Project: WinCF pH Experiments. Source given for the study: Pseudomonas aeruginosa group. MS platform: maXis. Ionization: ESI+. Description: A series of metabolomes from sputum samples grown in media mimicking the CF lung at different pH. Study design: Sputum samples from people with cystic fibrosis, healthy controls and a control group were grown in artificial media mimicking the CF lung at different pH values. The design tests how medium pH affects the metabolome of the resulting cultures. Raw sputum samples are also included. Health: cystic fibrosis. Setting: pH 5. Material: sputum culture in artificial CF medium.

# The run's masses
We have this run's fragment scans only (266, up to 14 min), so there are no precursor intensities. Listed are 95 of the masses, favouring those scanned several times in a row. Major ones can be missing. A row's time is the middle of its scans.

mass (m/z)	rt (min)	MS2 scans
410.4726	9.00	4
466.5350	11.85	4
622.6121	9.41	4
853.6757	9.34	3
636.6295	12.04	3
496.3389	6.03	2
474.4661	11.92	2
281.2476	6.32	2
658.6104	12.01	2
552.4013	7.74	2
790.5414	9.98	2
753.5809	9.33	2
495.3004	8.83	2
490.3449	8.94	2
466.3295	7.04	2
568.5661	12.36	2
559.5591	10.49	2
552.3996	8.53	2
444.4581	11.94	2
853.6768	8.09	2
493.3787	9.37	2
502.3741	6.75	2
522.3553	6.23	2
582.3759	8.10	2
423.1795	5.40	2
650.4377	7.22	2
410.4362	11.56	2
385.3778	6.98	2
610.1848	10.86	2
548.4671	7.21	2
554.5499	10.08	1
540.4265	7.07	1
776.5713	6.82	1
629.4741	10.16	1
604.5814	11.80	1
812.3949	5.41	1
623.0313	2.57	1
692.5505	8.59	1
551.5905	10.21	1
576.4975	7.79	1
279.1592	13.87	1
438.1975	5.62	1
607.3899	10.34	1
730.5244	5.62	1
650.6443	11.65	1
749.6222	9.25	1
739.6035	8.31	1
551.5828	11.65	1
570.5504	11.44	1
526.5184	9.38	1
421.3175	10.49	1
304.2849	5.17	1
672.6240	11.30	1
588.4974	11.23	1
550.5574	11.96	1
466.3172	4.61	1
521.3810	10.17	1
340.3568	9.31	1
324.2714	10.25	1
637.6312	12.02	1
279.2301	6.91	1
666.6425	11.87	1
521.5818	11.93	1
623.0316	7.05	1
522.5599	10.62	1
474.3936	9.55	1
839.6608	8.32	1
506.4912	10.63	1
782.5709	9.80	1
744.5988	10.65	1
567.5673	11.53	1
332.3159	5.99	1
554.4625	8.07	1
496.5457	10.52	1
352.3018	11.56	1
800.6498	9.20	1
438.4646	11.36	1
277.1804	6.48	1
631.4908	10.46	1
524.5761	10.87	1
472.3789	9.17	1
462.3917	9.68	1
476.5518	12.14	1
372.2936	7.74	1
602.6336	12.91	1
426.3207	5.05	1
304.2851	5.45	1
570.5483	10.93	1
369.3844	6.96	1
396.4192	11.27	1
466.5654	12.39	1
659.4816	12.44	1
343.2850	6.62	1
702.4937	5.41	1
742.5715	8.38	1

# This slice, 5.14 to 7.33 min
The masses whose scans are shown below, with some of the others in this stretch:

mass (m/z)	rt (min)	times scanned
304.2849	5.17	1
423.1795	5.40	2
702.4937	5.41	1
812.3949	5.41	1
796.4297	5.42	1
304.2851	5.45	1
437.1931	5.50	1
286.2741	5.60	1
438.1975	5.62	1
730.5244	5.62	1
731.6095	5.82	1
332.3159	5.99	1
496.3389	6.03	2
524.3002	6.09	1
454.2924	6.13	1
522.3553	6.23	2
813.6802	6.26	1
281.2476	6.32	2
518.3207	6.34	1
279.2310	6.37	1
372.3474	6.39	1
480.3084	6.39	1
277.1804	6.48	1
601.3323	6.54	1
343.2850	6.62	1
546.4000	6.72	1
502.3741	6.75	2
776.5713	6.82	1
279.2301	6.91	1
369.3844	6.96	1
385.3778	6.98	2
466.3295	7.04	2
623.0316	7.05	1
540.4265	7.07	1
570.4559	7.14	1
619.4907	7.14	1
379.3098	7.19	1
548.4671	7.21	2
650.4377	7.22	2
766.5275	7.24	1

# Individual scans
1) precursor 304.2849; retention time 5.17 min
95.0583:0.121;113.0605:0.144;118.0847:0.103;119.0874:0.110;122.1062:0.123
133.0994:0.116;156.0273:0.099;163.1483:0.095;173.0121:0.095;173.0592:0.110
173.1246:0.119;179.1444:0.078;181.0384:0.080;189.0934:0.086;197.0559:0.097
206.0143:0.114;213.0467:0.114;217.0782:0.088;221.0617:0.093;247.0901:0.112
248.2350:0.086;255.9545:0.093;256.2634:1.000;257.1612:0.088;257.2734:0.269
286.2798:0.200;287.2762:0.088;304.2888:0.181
Ion C17H38NO3+, likely [M+H]+ of C17H37NO3; structure open.

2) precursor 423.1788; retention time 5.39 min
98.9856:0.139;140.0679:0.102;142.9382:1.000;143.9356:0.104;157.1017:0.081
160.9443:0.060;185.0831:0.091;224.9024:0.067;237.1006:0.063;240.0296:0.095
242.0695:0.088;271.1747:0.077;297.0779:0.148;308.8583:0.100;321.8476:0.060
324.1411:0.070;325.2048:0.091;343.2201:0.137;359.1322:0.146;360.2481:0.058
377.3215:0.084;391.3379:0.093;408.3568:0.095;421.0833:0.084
Neutral losses: SO3 to 343.2201. Small ions: 157.1017 C12H13+.

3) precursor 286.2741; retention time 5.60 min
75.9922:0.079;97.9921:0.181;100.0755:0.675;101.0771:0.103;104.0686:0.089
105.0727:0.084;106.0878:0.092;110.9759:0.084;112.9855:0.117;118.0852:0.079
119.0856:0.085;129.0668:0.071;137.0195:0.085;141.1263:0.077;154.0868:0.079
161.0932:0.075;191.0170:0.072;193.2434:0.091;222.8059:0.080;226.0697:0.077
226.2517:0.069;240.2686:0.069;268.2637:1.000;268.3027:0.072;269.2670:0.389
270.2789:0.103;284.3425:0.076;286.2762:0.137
Composition C17H36NO2+; not identified further. (p = 0.98).
Fragment ions:
- 100.0755 C5H10NO+ loss of C12H26O
- 118.0852 C5H12NO2+ loss of C12H24
- 119.0856 C9H11+
- 141.1263 C9H17O+ loss of C8H19NO
- 226.2517 C15H32N+ loss of C2H4O2
- 240.2686 C16H34N+ loss of CH2O2
- 268.2637 C17H34NO+ loss of H2O
- 286.2762 C17H36NO2+ precursor

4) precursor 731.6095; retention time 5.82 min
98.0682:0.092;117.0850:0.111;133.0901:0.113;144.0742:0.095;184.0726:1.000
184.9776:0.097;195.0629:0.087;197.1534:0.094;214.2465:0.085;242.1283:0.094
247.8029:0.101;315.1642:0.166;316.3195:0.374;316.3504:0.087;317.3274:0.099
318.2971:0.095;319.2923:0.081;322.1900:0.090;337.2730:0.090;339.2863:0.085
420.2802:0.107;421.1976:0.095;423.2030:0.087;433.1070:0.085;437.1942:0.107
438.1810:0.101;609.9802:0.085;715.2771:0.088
Lipid: SM 36:1;O2 (C41H83N2O6P, [M+H]+).
Fragment ions:
- 184.0726 C5H15NO4P+
- 197.1534 C12H21O2+
- 316.3195 C19H42NO2+
- 337.2730 C21H37O3+

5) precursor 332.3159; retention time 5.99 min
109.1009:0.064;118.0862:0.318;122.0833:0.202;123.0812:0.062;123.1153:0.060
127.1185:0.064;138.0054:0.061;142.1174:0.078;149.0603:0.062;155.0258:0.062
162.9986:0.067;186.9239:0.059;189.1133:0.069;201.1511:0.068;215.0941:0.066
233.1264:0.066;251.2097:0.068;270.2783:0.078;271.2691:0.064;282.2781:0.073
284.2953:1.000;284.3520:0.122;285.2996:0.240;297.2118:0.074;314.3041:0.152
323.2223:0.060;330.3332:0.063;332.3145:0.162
Composition C19H42NO3+; not identified further. (p = 0.93).
Fragment ions:
- 109.1009 C8H13+
- 118.0862 C5H12NO2+
- 123.0812 C8H11O+
- 270.2783 C17H36NO+ loss of C2H6O2
- 282.2781 C18H36NO+
- 284.2953 C18H38NO+ loss of CH4O2
- 314.3041 C19H40NO2+ loss of H2O
- 332.3145 C19H42NO3+ precursor

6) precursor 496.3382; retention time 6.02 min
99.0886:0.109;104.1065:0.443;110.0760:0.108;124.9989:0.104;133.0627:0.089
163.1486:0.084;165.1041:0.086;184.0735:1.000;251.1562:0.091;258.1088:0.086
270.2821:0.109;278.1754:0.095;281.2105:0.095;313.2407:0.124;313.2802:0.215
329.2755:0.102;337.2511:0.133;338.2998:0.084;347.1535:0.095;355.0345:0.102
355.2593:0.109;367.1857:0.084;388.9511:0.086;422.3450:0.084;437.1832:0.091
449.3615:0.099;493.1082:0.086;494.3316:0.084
Lipid: LPC 16:0 (C24H50NO7P, [M+H]+). The spectrum gives chain length, not branching or attachment site.
Fragment ions:
- 104.1065 C5H14NO+
- 124.9989 C2H6O4P+
- 163.1486 C12H19+
- 184.0735 C5H15NO4P+
- 258.1088 C8H21NO6P+
- 313.2407 C21H31NO+•
- 337.2511 C17H38O4P+ loss of C7H13NO3
- 355.2593 C17H40O5P+ loss of C7H11NO2
- 367.1857 C16H32O7P+ loss of C8H19N

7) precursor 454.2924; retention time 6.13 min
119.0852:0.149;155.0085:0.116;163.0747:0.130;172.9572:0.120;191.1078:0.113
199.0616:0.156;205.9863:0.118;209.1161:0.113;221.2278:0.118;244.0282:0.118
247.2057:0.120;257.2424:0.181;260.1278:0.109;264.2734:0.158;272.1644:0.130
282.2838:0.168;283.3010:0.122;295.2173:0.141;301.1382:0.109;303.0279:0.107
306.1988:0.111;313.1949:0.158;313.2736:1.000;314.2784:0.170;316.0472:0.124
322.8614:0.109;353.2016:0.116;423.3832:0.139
Lipid: LPE 16:0 (C21H44NO7P, [M+H]+).
Fragment ions:
- 119.0852 C9H11+
- 163.0747 C10H11O2+
- 209.1161 C12H17O3+
- 247.2057 C17H27O+
- 283.3010 C19H39O+ loss of C2H6NO6P
- 313.2736 C19H37O3+ loss of C2H8NO4P

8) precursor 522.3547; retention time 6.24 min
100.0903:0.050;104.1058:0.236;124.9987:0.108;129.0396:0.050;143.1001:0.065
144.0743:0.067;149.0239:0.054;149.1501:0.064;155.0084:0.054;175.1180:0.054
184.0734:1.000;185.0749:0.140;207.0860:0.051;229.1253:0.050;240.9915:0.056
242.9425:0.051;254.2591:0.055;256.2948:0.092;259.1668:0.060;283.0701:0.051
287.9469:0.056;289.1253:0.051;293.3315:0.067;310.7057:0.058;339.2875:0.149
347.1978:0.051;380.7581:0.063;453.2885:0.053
Fragments are those of a lysophosphatidylcholine. Mass fits LPC 18:1, C26H52NO7P, as [M+H]+. The chain is known only by its carbons and double bonds.
Fragment ions:
- 104.1058 C5H14NO+
- 124.9987 C2H6O4P+
- 149.0239 C8H5O3+
- 184.0734 C5H15NO4P+
- 339.2875 C21H39O3+ loss of C5H14NO4P
- 347.1978 C17H32O5P+ loss of C9H21NO2

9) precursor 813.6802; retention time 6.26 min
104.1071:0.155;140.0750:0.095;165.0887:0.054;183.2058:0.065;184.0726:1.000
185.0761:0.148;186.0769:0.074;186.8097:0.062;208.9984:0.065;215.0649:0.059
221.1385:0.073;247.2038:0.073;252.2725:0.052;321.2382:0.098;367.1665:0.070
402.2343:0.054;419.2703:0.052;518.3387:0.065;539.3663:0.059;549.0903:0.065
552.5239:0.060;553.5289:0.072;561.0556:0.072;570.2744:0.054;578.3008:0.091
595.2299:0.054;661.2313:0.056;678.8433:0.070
[M+H]+ of SM 42:2;O2, C47H93N2O6P (rule-based lipid annotation). Only the total of carbons and double bonds is known.
Fragment ions:
- 104.1071 C5H14NO+
- 184.0726 C5H15NO4P+
- 208.9984 C9H6O4P+
- 247.2038 C17H27O+
- 553.5289 C34H69N2O3+

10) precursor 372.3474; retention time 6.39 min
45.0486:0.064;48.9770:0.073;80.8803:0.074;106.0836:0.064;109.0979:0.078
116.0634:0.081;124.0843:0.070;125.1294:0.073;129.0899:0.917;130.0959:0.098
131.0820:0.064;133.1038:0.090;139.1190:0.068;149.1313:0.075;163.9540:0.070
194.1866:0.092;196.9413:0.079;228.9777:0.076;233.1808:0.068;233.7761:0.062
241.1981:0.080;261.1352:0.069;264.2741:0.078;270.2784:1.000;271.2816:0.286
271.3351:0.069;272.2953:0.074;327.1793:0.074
Composition C22H46NO3+; not identified further. (p = 0.90).
Fragment ions:
- 129.0899 C7H13O2+
- 149.1313 C11H17+
- 270.2784 C17H36NO+ loss of C5H10O2
- 272.2953 C17H38NO+ loss of C5H8O2

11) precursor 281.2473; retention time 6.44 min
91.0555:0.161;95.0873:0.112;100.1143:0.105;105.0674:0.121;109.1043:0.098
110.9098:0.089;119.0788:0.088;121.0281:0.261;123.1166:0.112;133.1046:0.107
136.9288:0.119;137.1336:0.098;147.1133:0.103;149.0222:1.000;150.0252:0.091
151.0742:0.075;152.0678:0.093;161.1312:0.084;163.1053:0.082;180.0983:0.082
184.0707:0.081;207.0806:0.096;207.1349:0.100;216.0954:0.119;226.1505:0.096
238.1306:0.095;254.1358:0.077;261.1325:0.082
Ion C18H33O2+, likely [M+H]+ of C18H32O2; structure open. Some main peaks are unassigned, so the spectrum may be mixed.

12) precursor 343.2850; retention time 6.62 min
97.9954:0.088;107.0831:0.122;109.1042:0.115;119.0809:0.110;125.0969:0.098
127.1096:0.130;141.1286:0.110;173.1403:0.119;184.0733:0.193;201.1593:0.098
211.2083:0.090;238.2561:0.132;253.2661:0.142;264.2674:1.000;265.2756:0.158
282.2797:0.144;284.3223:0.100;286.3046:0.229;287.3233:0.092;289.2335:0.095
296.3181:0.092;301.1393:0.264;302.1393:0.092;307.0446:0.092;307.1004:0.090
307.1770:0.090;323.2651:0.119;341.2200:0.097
Small ions: 125.0969 C8H13O+, 119.0809 C4H11N2O2+.

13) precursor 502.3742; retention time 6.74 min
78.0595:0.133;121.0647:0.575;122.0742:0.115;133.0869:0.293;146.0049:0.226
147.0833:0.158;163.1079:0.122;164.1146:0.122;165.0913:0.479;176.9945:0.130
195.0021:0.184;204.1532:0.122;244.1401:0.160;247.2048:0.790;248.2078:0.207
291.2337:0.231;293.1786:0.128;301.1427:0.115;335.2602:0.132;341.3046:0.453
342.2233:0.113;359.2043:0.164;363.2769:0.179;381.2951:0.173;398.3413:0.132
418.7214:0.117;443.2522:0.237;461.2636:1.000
Best ion formula, uncertain: C27H52NO7+. Some main peaks are unassigned, so the spectrum may be mixed.

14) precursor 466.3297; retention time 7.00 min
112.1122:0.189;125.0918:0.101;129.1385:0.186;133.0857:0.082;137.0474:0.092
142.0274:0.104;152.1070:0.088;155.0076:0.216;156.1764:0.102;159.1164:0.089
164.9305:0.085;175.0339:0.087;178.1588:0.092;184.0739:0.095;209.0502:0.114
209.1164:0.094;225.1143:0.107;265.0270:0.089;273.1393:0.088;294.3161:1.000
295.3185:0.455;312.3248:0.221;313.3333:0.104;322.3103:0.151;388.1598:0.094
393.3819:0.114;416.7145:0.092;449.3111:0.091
Tentatively the lipid LPE O-18:1 (C23H48NO6P, [M+H]+). (p = 0.57).
Fragment ions:
- 112.1122 C7H14N+
- 152.1070 C9H14NO+
- 159.1164 C12H15+
- 178.1588 C12H20N+
- 184.0739 C5H15NO4P+
- 209.1164 C12H17O3+
- 294.3161 C20H40N+ loss of C3H9O6P
- 312.3248 C20H42NO+ loss of C3H7O5P
- 322.3103 C21H40NO+

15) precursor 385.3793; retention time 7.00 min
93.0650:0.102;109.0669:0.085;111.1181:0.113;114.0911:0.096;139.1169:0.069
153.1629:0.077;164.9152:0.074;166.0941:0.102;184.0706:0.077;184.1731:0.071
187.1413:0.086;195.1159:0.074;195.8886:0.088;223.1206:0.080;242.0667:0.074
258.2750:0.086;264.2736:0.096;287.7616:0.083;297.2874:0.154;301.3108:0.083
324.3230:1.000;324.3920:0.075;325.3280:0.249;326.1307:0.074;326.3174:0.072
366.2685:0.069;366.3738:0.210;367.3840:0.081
Small ions: 153.1629 C11H21+.

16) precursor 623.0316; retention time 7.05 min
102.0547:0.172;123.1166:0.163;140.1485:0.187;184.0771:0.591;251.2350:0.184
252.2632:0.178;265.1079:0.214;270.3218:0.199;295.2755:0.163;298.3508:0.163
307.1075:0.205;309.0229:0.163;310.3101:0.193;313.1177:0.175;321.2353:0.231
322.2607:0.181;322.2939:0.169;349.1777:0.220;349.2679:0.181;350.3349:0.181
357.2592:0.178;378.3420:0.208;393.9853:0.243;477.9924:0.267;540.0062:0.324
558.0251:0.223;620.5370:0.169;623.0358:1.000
Small ions: 123.1166 C9H15+, 102.0547 C4H8NO2+.

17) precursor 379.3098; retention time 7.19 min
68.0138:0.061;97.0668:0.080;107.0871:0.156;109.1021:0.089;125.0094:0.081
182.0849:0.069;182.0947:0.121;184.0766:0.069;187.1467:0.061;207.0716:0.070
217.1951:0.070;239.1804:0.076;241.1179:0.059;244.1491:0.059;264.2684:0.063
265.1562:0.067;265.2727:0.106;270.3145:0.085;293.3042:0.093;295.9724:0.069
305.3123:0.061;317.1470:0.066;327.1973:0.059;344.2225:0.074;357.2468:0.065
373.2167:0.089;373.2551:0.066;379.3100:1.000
Small ions: 109.1021 C8H13+, 68.0138 C3H2NO+.

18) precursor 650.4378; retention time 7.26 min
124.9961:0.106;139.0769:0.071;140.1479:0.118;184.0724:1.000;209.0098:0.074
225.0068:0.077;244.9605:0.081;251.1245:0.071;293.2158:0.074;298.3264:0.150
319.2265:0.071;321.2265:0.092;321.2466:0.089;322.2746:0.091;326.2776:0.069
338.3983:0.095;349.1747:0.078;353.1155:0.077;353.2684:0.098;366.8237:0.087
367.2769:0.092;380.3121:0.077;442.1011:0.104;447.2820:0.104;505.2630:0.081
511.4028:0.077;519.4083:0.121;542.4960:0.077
Probably PC 25:1;O, C33H64NO9P, as [M+H]+. (p = 0.74).
Fragment ions:
- 184.0724 C5H15NO4P+
- 319.2265 C20H31O3+
- 321.2265 C16H33O6+
- 322.2746 C20H36NO2+
- 349.1747 C16H30O6P+
- 353.2684 C21H37O4+

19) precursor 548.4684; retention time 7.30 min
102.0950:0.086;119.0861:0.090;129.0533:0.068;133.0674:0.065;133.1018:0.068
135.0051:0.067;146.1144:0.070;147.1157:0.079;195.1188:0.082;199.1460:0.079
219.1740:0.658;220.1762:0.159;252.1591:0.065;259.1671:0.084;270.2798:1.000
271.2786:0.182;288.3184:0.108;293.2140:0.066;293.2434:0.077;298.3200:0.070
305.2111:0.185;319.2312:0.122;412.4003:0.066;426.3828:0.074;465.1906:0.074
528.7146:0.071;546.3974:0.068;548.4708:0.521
Best ion formula, uncertain: C34H62NO4+. (p = 0.57).
Fragment ions:
- 119.0861 C9H11+
- 133.1018 C10H13+
- 147.1157 C11H15+
- 219.1740 C15H23O+
- 252.1591 C14H22NO3+
- 270.2798 C17H36NO+
- 305.2111 C19H29O3+

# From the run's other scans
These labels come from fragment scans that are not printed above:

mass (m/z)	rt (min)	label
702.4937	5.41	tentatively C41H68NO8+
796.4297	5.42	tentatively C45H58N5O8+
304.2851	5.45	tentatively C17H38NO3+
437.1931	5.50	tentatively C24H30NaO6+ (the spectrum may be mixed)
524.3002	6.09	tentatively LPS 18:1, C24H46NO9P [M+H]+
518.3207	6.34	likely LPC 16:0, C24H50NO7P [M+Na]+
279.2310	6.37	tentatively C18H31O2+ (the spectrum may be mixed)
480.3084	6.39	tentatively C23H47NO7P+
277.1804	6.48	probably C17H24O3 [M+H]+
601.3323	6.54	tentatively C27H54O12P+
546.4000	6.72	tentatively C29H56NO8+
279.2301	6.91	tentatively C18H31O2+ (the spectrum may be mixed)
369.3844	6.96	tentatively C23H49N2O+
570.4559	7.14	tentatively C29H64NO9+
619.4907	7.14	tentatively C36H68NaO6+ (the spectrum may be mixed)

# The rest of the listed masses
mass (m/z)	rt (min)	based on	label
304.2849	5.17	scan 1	probably C17H37NO3 [M+H]+
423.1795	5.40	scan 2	not assigned
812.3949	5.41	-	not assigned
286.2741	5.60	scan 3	C17H36NO2+
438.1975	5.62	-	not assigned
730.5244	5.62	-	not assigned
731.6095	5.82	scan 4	SM 36:1;O2, C41H83N2O6P [M+H]+
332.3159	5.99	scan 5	C19H42NO3+
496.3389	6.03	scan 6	LPC 16:0, C24H50NO7P [M+H]+
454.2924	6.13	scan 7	LPE 16:0, C21H44NO7P [M+H]+
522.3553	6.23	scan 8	LPC 18:1, C26H52NO7P [M+H]+
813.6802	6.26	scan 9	SM 42:2;O2, C47H93N2O6P [M+H]+
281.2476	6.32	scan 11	probably C18H32O2 [M+H]+ (the spectrum may be mixed)
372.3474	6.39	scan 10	C22H46NO3+
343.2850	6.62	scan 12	not assigned
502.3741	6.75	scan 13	tentatively C27H52NO7+ (the spectrum may be mixed)
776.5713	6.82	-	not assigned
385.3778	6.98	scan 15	not assigned
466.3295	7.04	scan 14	tentatively LPE O-18:1, C23H48NO6P [M+H]+
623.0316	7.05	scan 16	not assigned
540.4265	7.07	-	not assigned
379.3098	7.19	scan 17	not assigned
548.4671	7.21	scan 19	tentatively C34H62NO4+
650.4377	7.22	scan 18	likely PC 25:1;O, C33H64NO9P [M+H]+
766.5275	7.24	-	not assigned